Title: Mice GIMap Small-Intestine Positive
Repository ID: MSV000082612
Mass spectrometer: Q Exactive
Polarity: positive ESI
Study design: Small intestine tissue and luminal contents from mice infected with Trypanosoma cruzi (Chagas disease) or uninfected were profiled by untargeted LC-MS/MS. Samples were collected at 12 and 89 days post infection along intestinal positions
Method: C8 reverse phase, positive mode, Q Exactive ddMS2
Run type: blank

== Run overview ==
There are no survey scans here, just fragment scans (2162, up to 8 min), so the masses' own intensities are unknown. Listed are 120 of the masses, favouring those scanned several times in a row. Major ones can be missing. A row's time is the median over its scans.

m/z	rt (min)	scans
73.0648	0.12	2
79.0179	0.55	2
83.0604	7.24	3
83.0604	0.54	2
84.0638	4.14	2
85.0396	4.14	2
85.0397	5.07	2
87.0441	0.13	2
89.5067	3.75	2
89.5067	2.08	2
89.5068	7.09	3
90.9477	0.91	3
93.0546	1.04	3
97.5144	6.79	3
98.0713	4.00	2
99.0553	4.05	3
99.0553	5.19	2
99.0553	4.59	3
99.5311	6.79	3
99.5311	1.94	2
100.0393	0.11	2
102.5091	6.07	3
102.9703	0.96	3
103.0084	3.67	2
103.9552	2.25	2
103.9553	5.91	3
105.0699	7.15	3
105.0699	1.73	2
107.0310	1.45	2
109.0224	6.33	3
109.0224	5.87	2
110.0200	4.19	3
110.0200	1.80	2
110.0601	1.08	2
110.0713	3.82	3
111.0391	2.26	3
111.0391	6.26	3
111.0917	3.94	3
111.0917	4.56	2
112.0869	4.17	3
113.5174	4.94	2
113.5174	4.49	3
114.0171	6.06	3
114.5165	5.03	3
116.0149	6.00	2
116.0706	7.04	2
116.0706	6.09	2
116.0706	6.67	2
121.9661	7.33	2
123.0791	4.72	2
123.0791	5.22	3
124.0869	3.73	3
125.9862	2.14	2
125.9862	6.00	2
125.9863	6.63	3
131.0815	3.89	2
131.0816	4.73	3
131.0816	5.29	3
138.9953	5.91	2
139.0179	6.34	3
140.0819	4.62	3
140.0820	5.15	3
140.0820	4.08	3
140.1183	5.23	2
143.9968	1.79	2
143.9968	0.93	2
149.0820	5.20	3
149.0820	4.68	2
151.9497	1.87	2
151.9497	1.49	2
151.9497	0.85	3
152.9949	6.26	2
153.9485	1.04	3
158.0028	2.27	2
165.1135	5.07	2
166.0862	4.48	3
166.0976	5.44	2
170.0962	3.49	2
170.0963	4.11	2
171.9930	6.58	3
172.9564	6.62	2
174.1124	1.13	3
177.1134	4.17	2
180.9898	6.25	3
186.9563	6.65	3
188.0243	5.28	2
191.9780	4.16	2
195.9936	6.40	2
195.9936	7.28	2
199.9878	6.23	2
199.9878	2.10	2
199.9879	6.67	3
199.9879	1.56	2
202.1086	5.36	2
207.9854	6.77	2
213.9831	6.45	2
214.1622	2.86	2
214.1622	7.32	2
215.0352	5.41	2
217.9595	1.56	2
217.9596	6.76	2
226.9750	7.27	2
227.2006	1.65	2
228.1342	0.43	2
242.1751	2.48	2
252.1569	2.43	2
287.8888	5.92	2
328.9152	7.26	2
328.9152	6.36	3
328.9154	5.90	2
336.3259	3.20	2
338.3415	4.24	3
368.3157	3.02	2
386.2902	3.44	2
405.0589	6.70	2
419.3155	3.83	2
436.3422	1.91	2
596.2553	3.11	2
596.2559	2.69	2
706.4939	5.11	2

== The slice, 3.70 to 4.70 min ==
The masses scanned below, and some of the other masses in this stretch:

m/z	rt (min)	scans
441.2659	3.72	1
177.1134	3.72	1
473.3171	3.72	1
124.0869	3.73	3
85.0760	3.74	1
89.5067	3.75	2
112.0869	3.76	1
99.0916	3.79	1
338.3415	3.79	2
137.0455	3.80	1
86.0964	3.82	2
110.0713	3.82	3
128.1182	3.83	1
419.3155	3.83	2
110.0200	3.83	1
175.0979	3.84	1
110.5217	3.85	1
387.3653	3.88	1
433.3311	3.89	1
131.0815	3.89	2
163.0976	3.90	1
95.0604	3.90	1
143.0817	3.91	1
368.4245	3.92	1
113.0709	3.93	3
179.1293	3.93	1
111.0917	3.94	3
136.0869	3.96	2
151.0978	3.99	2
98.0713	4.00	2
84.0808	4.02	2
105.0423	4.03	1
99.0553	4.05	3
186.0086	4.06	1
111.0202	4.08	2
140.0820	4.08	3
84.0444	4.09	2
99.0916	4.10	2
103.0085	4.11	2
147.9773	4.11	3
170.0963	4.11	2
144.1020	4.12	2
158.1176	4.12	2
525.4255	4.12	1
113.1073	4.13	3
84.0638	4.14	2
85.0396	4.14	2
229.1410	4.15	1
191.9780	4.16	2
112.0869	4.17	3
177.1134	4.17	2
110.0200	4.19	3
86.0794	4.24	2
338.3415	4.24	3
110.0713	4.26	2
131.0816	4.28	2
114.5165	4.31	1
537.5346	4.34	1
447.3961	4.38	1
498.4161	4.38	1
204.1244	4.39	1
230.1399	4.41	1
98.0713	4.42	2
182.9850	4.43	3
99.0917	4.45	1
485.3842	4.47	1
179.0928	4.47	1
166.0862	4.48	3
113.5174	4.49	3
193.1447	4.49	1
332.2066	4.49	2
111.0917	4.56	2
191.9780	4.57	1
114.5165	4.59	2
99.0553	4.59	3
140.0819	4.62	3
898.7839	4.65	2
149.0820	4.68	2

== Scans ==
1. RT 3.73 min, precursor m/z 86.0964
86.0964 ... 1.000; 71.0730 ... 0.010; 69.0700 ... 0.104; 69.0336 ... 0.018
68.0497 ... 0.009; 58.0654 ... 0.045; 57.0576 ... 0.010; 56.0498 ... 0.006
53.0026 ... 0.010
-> C5H12N+; most likely C5H11N as [M+H]+. No structure assigned.
Chance of each structure for C5H11N [M+H]+:
pentan-2-imine, CCCC(C)=N, p=0.10
Piperidine, C1CCNCC1, p=0.10
not listed, p=0.80
Peaks:
56.0498 C3H6N+
58.0654 C3H8N+
69.0700 C5H9+
86.0964 C5H12N+ precursor

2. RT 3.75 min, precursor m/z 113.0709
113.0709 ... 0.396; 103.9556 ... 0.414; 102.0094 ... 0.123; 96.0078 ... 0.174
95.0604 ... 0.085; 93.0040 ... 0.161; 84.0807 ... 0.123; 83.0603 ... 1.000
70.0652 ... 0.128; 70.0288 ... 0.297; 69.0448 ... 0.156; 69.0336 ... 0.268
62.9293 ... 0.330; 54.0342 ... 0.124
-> Composition C5H9N2O+; not identified further.
Chance of each structure for C5H8N2O [M+H]+:
2H-pyrimidin-1-ylmethanol, OCN1C=CC=NC1, p=0.12
not listed, p=0.88
Peaks:
54.0342 C3H4N+
69.0336 C4H5O+
69.0448 C3H5N2+
70.0288 C3H4NO+
70.0652 C4H8N+
83.0603 C4H7N2+
95.0604 C5H7N2+
113.0709 C5H9N2O+ precursor

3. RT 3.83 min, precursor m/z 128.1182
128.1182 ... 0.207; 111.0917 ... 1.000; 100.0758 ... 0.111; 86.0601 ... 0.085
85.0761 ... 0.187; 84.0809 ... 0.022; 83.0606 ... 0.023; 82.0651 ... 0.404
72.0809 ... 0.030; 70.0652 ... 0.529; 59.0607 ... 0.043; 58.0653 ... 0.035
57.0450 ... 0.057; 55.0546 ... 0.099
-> C6H14N3+; most likely C6H13N3 as [M+H]+. No structure assigned.
Chance of each structure for C6H13N3 [M+H]+:
2-(2-methyl-4,5-dihydroimidazol-1-yl)ethanamine, CC1=NCCN1CCN, p=0.23
(2-methyl-1,4,5,6-tetrahydropyrimidin-6-yl)methanamine, CC1=NCCC(CN)N1, p=0.06
2,6-dimethyl-1,4,5,6-tetrahydropyrimidin-4-amine, CC1=NC(N)CC(C)N1, p=0.04
not listed, p=0.67
Peaks:
55.0546 C4H7+
57.0450 C2H5N2+
59.0607 C2H7N2+
70.0652 C4H8N+
82.0651 C5H8N+
85.0761 C4H9N2+
111.0917 C6H11N2+
128.1182 C6H14N3+ precursor

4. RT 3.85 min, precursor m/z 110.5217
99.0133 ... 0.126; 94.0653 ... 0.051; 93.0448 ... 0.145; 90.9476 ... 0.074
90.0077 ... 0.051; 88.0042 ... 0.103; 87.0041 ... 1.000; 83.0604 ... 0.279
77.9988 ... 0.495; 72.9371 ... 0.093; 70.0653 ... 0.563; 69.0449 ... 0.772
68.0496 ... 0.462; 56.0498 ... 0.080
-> Unknown.

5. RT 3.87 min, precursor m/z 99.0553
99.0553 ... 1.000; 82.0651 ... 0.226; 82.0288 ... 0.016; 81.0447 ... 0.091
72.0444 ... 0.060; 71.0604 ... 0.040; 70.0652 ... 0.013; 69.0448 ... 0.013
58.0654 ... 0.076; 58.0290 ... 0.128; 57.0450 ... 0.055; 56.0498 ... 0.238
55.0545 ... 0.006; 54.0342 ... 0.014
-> Composition C4H7N2O+; not identified further.
Peaks:
54.0342 C3H4N+
56.0498 C3H6N+
57.0450 C2H5N2+
58.0290 C2H4NO+
69.0448 C3H5N2+
71.0604 C3H7N2+
72.0444 C3H6NO+
81.0447 C4H5N2+
82.0288 C4H4NO+
99.0553 C4H7N2O+ precursor

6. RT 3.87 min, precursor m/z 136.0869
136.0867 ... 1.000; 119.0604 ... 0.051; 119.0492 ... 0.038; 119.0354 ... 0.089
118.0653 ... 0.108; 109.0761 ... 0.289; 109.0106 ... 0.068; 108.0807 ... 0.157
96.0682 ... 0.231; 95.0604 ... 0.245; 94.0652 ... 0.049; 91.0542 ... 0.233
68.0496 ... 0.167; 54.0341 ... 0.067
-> Composition C7H10N3+; not identified further.
Peaks:
54.0341 C3H4N+
68.0496 C4H6N+
94.0652 C6H8N+
95.0604 C5H7N2+
109.0761 C6H9N2+
119.0604 C7H7N2+
136.0867 C7H10N3+ precursor

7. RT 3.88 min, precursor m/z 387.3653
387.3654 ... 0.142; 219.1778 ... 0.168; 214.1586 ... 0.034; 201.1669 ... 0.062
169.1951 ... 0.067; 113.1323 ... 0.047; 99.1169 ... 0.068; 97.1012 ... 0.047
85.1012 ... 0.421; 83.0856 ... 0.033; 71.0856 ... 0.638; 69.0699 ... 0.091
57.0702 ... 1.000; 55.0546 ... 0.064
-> C24H51OS+; most likely C24H50OS as [M+H]+. No structure assigned.
Chance of each structure for C24H50OS [M+H]+:
1-dodecylsulfinyldodecane, CCCCCCCCCCCCS(=O)CCCCCCCCCCCC, p=0.49
5-dodecan-5-ylsulfinyldodecane, CCCCCCCC(CCCC)S(=O)C(CCCC)CCCCCCC, p=0.06
not listed, p=0.45
Peaks:
55.0546 C4H7+
57.0702 C4H9+
69.0699 C5H9+
71.0856 C5H11+
85.1012 C6H13+
97.1012 C7H13+
99.1169 C7H15+
113.1323 C8H17+
169.1951 C12H25+
201.1669 C12H25S+
219.1778 C12H27OS+
387.3654 C24H51OS+ precursor

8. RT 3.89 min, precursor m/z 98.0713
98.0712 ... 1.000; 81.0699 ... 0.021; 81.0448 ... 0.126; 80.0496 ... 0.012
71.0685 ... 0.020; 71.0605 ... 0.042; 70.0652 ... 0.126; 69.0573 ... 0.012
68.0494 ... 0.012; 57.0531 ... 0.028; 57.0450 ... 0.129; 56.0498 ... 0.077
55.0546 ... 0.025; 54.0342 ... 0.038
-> Composition C4H8N3+; not identified further.
Peaks:
54.0342 C3H4N+
56.0498 C3H6N+
57.0450 C2H5N2+
71.0605 C3H7N2+
81.0448 C4H5N2+
98.0712 C4H8N3+ precursor

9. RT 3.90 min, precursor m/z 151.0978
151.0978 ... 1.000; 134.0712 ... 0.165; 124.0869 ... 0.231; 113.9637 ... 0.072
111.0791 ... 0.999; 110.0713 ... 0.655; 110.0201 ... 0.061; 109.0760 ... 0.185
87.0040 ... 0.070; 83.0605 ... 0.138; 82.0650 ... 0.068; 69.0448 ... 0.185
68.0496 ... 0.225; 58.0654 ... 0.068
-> Composition C7H11N4+; not identified further.
Peaks:
58.0654 C3H8N+
68.0496 C4H6N+
69.0448 C3H5N2+
82.0650 C5H8N+
83.0605 C4H7N2+
109.0760 C6H9N2+
110.0713 C5H8N3+
124.0869 C6H10N3+
134.0712 C7H8N3+
151.0978 C7H11N4+ precursor

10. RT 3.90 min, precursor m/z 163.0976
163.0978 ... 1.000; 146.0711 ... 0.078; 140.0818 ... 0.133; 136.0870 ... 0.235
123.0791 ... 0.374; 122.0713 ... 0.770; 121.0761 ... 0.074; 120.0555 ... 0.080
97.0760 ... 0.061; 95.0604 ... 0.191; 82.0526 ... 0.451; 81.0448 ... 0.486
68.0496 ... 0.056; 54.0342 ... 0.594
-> Composition C8H11N4+; not identified further.
Peaks:
54.0342 C3H4N+
68.0496 C4H6N+
81.0448 C4H5N2+
95.0604 C5H7N2+
97.0760 C5H9N2+
120.0555 C6H6N3+
121.0761 C7H9N2+
122.0713 C6H8N3+
123.0791 C6H9N3+•
136.0870 C7H10N3+
146.0711 C8H8N3+
163.0978 C8H11N4+ precursor

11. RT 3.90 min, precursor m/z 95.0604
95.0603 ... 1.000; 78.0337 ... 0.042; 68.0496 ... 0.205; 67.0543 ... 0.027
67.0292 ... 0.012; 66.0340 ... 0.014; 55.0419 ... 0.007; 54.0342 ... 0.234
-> Composition C5H7N2+; not identified further. Likely class: Organonitrogen compounds.
Peaks:
54.0342 C3H4N+
66.0340 C4H4N+
67.0292 C3H3N2+
68.0496 C4H6N+
78.0337 C5H4N+
95.0603 C5H7N2+ precursor

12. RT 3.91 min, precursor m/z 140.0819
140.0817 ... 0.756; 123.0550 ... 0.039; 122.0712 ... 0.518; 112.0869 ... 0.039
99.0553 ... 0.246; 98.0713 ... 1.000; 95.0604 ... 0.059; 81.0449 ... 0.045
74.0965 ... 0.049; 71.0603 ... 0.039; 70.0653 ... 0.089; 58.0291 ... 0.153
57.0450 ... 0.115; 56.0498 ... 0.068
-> Composition C6H10N3O+; not identified further.
Peaks:
56.0498 C3H6N+
57.0450 C2H5N2+
58.0291 C2H4NO+
70.0653 C4H8N+
81.0449 C4H5N2+
95.0604 C5H7N2+
98.0713 C4H8N3+
99.0553 C4H7N2O+
122.0712 C6H8N3+
140.0817 C6H10N3O+ precursor

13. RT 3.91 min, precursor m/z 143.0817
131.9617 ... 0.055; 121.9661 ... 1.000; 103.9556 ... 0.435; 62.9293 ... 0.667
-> Ion formula probably C6H11N2O2+. Much of the strong signal is not assigned to this ion.

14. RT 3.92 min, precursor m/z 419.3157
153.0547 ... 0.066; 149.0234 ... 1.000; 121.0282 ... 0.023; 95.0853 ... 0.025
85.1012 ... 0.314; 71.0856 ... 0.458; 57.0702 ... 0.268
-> Ion C26H43O4+; neutral C26H42O4, RDBE 6; structure open.
Peaks:
57.0702 C4H9+
71.0856 C5H11+
85.1012 C6H13+
149.0234 C8H5O3+
153.0547 C8H9O3+

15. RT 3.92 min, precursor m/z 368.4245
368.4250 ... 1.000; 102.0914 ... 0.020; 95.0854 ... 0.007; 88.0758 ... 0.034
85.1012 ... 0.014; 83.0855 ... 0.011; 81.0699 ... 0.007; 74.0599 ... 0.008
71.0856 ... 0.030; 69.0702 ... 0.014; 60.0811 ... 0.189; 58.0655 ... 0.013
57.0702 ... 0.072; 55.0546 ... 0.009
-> [M]+ of C25H54N; probably docosyl(trimethyl)azanium, CCCCCCCCCCCCCCCCCCCCCC[N+](C)(C)C or a near isomer. Likely class: Organonitrogen compounds.
Peaks:
55.0546 C4H7+
57.0702 C4H9+
58.0655 C3H8N+
60.0811 C3H10N+
69.0702 C5H9+
71.0856 C5H11+
83.0855 C6H11+
85.1012 C6H13+
368.4250 C25H54N+ precursor

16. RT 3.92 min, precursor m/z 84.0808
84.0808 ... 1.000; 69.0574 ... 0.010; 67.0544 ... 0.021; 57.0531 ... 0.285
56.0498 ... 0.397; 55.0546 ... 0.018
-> Composition C5H10N+; not identified further. May be an in-source fragment.
Peaks:
55.0546 C4H7+
56.0498 C3H6N+
67.0544 C5H7+
84.0808 C5H10N+ precursor

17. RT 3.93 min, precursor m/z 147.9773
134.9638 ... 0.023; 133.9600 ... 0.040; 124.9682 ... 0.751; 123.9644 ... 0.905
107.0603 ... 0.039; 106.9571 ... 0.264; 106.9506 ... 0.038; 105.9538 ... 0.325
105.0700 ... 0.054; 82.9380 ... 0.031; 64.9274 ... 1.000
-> Likely inorganic or metal-containing ion.

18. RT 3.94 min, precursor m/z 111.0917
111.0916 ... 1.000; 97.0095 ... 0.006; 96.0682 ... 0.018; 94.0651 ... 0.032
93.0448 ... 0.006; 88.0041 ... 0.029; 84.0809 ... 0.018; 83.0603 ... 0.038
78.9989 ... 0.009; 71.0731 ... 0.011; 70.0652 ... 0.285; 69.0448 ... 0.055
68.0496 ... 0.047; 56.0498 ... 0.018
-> Composition C6H11N2+; not identified further.
Peaks:
56.0498 C3H6N+
68.0496 C4H6N+
69.0448 C3H5N2+
70.0652 C4H8N+
83.0603 C4H7N2+
84.0809 C5H10N+
94.0651 C6H8N+
111.0916 C6H11N2+ precursor

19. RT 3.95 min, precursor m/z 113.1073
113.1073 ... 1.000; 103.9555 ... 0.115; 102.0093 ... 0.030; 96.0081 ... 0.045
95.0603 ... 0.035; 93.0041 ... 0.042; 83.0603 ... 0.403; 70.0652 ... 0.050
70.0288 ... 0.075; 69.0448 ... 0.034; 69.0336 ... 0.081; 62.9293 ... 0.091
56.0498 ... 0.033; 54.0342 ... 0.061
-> C6H13N2+; most likely C6H12N2 as [M+H]+. No structure assigned.
Chance of each structure for C6H12N2 [M+H]+:
1,4-Diazabicyclo[2.2.2]octane, C1CN2CCN1CC2, p=0.15
5,6-dimethyl-1,2,3,6-tetrahydropyrazine, CC1=NCCNC1C, p=0.04
not listed, p=0.81
Peaks:
54.0342 C3H4N+
56.0498 C3H6N+
69.0448 C3H5N2+
70.0652 C4H8N+
83.0603 C4H7N2+
113.1073 C6H13N2+ precursor

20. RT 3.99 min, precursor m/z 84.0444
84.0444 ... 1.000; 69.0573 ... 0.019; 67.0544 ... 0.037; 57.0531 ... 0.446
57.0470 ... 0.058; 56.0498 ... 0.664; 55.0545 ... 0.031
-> Composition C4H6NO+; not identified further. May be an in-source fragment.
Peaks:
56.0498 C3H6N+
84.0444 C4H6NO+ precursor

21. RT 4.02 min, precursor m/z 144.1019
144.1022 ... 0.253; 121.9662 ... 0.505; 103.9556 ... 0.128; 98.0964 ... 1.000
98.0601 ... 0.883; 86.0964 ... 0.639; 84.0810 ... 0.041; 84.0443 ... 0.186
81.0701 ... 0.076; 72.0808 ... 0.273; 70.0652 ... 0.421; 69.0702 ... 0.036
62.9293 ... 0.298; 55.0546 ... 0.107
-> Composition C7H14NO2+; not identified further.
Peaks:
55.0546 C4H7+
70.0652 C4H8N+
72.0808 C4H10N+
81.0701 C6H9+
84.0443 C4H6NO+
84.0810 C5H10N+
86.0964 C5H12N+
98.0601 C5H8NO+
98.0964 C6H12N+
144.1022 C7H14NO2+ precursor

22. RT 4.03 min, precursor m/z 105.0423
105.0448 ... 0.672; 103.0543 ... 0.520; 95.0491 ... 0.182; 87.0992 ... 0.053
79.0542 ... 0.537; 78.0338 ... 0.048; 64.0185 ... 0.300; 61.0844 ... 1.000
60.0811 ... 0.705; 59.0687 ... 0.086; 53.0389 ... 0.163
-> Low-mass fragments fit 53.0389 C4H5+.

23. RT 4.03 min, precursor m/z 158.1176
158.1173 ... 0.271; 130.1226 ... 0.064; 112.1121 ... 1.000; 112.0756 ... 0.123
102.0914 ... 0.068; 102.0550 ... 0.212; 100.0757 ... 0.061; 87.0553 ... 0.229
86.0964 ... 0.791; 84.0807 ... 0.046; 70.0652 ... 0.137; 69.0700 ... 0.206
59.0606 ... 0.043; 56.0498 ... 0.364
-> C8H16NO2+; most likely C8H15NO2 as [M+H]+. No structure assigned.
Chance of each structure for C8H15NO2 [M+H]+:
2-(ethenylamino)-4-methylpentanoic acid, C=CNC(CC(C)C)C(=O)O, p=0.13
2-methyl-4-(2-methylpropyl)-1,3-oxazolidin-5-one, CC(C)CC1NC(C)OC1=O, p=0.04
not listed, p=0.83
Peaks:
56.0498 C3H6N+
69.0700 C5H9+
70.0652 C4H8N+
84.0807 C5H10N+
86.0964 C5H12N+
100.0757 C5H10NO+
102.0550 C4H8NO2+
102.0914 C5H12NO+
112.0756 C6H10NO+
112.1121 C7H14N+
130.1226 C7H16NO+
158.1173 C8H16NO2+ precursor

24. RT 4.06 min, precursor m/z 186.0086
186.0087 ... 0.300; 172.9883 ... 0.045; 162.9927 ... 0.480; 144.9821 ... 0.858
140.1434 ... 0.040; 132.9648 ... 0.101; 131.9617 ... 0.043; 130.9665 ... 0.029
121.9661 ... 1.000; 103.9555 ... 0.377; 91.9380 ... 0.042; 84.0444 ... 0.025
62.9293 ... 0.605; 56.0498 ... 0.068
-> Likely inorganic or metal-containing ion.

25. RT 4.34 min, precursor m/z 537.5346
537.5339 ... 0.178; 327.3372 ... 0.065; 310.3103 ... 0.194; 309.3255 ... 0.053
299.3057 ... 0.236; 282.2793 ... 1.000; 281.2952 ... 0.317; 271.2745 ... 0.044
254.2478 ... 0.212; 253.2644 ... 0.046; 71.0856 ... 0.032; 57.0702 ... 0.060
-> Tentatively N-[2-(hexadecanoylamino)ethyl]hexadecanamide, CCCCCCCCCCCCCCCC(=O)NCCNC(=O)CCCCCCCCCCCCCCC or a related isomer (C34H68N2O2, [M+H]+).
Peaks:
57.0702 C4H9+
253.2644 C16H33N2+
254.2478 C16H32NO+
271.2745 C16H35N2O+
281.2952 C18H37N2+
282.2793 C18H36NO+
299.3057 C18H39N2O+
309.3255 C20H41N2+
310.3103 C20H40NO+
327.3372 C20H43N2O+
537.5339 C34H69N2O2+ precursor

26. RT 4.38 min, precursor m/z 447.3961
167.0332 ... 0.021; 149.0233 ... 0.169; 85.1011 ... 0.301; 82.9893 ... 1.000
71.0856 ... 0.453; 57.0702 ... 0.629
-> C26H56O3P+; most likely C26H55O3P as [M+H]+. No structure assigned.
Peaks:
57.0702 C4H9+
71.0856 C5H11+
82.9893 H4O3P+
85.1011 C6H13+

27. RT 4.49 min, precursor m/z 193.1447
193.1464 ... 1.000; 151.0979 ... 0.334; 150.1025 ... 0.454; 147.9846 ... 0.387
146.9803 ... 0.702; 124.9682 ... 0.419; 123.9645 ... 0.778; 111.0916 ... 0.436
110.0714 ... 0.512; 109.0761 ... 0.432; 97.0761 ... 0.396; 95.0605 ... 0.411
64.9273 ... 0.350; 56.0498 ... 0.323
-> The ion at 97.0761 would be the monomer if this is a proton-bound dimer. Mass differences fit C3H6 to 151.0979. Low-mass fragments fit 151.0979 C7H11N4+, 150.1025 C8H12N3+, 111.0916 C6H11N2+, 110.0714 C5H8N3+, 109.0761 C6H9N2+, 97.0761 C5H9N2+, 95.0605 C5H7N2+, 56.0498 C3H6N+. Possible markers: 110.0714 (histidine immonium).

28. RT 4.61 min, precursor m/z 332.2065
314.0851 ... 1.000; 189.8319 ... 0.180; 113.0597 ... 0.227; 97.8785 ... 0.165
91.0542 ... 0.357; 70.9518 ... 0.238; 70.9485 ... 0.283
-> Low-mass fragments fit 113.0597 C6H9O2+, 91.0542 C7H7+. Possible markers: 91.0542 (benzyl or tropylium).

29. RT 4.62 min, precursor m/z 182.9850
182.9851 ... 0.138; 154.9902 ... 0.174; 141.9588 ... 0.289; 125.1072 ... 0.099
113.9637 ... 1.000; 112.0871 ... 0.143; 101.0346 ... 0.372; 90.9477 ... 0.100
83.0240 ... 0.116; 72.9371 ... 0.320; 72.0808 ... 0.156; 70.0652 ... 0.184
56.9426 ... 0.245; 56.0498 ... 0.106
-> Reads as iron adduct ion (FeC5H7N2O2+).

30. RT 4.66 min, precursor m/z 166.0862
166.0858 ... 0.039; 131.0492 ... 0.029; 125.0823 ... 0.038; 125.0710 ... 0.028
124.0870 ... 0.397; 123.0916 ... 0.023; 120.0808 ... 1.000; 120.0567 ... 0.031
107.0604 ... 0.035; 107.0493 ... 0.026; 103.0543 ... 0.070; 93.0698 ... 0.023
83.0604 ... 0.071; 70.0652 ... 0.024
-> [M+H]+ of C9H11NO2, probably Phenylalanine, NC(Cc1ccccc1)C(=O)O. Likely class: Carboxylic acids and derivatives.
Chance of each structure for C9H11NO2 [M+H]+:
Phenylalanine, NC(Cc1ccccc1)C(=O)O, p=0.89
not listed, p=0.11
Peaks:
103.0543 C8H7+
120.0808 C8H10N+ phenylalanine immonium
166.0858 C9H12NO2+ precursor

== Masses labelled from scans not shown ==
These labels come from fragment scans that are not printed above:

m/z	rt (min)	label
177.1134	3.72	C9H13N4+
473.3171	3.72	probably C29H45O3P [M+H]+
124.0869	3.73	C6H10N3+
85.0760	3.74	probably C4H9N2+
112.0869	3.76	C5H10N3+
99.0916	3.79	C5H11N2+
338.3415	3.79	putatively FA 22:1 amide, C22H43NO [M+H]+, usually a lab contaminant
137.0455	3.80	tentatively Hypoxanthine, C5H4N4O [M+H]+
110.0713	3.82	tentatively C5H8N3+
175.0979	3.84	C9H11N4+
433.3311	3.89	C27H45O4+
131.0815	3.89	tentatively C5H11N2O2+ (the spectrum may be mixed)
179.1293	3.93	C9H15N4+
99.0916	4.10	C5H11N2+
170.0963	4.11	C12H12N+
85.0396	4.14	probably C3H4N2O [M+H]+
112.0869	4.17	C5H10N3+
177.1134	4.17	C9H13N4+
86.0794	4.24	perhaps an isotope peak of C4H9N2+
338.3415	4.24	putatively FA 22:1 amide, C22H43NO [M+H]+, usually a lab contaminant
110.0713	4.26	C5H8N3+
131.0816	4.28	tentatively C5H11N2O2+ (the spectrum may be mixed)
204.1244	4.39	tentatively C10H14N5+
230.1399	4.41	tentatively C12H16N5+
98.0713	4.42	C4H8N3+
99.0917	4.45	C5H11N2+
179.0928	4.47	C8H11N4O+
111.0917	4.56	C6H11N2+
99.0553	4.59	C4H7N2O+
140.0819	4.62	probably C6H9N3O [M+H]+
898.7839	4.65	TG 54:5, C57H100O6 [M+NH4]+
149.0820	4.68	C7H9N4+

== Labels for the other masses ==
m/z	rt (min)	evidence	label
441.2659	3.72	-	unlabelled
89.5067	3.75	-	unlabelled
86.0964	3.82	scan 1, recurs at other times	probably C5H11N [M+H]+ (perhaps background, or a peak's tail)
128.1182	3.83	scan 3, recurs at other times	probably C6H13N3 [M+H]+ (perhaps background, or a peak's tail)
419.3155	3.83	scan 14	C26H43O4+
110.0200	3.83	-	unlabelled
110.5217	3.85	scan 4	unlabelled
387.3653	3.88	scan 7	probably C24H50OS [M+H]+
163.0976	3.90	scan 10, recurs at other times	C8H11N4+ (perhaps background, or a peak's tail)
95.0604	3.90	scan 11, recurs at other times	C5H7N2+ (perhaps background, or a peak's tail)
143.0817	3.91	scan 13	tentatively C6H11N2O2+ (the spectrum may be mixed)
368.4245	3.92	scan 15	likely docosyl(trimethyl)azanium or an isomer, C25H54N [M]+, usually a lab contaminant
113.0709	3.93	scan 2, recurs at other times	C5H9N2O+ (perhaps background, or a peak's tail)
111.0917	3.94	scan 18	C6H11N2+
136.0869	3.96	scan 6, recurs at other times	C7H10N3+ (perhaps background, or a peak's tail)
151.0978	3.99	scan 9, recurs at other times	C7H11N4+ (perhaps background, or a peak's tail)
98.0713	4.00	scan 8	C4H8N3+
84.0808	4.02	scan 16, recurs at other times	C5H10N+ (perhaps background, or a peak's tail)
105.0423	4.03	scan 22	unlabelled
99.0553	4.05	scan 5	C4H7N2O+
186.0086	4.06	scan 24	probably an inorganic or metal-containing ion
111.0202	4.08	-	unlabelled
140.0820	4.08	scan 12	C6H10N3O+
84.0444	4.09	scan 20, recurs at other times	probably C4H6NO+ (perhaps background, or a peak's tail)
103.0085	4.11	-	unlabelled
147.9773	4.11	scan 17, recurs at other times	probably an inorganic or metal-containing ion (perhaps background, or a peak's tail)
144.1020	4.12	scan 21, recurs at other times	C7H14NO2+ (perhaps background, or a peak's tail)
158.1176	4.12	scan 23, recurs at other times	probably C8H15NO2 [M+H]+ (perhaps background, or a peak's tail)
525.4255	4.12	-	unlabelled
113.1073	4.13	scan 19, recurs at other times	probably C6H12N2 [M+H]+ (perhaps background, or a peak's tail)
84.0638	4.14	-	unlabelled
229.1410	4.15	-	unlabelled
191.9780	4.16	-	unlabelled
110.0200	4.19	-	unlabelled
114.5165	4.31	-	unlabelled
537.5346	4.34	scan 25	tentatively N-[2-(hexadecanoylamino)ethyl]hexadecanamide or an isomer, C34H68N2O2 [M+H]+, usually a lab contaminant
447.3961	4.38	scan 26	probably C26H55O3P [M+H]+
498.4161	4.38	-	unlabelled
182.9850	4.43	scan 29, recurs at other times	probably an iron adduct ion (perhaps background, or a peak's tail)
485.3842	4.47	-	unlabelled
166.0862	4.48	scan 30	likely Phenylalanine, C9H11NO2 [M+H]+
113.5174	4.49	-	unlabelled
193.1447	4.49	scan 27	unlabelled
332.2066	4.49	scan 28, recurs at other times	unlabelled (perhaps background, or a peak's tail)
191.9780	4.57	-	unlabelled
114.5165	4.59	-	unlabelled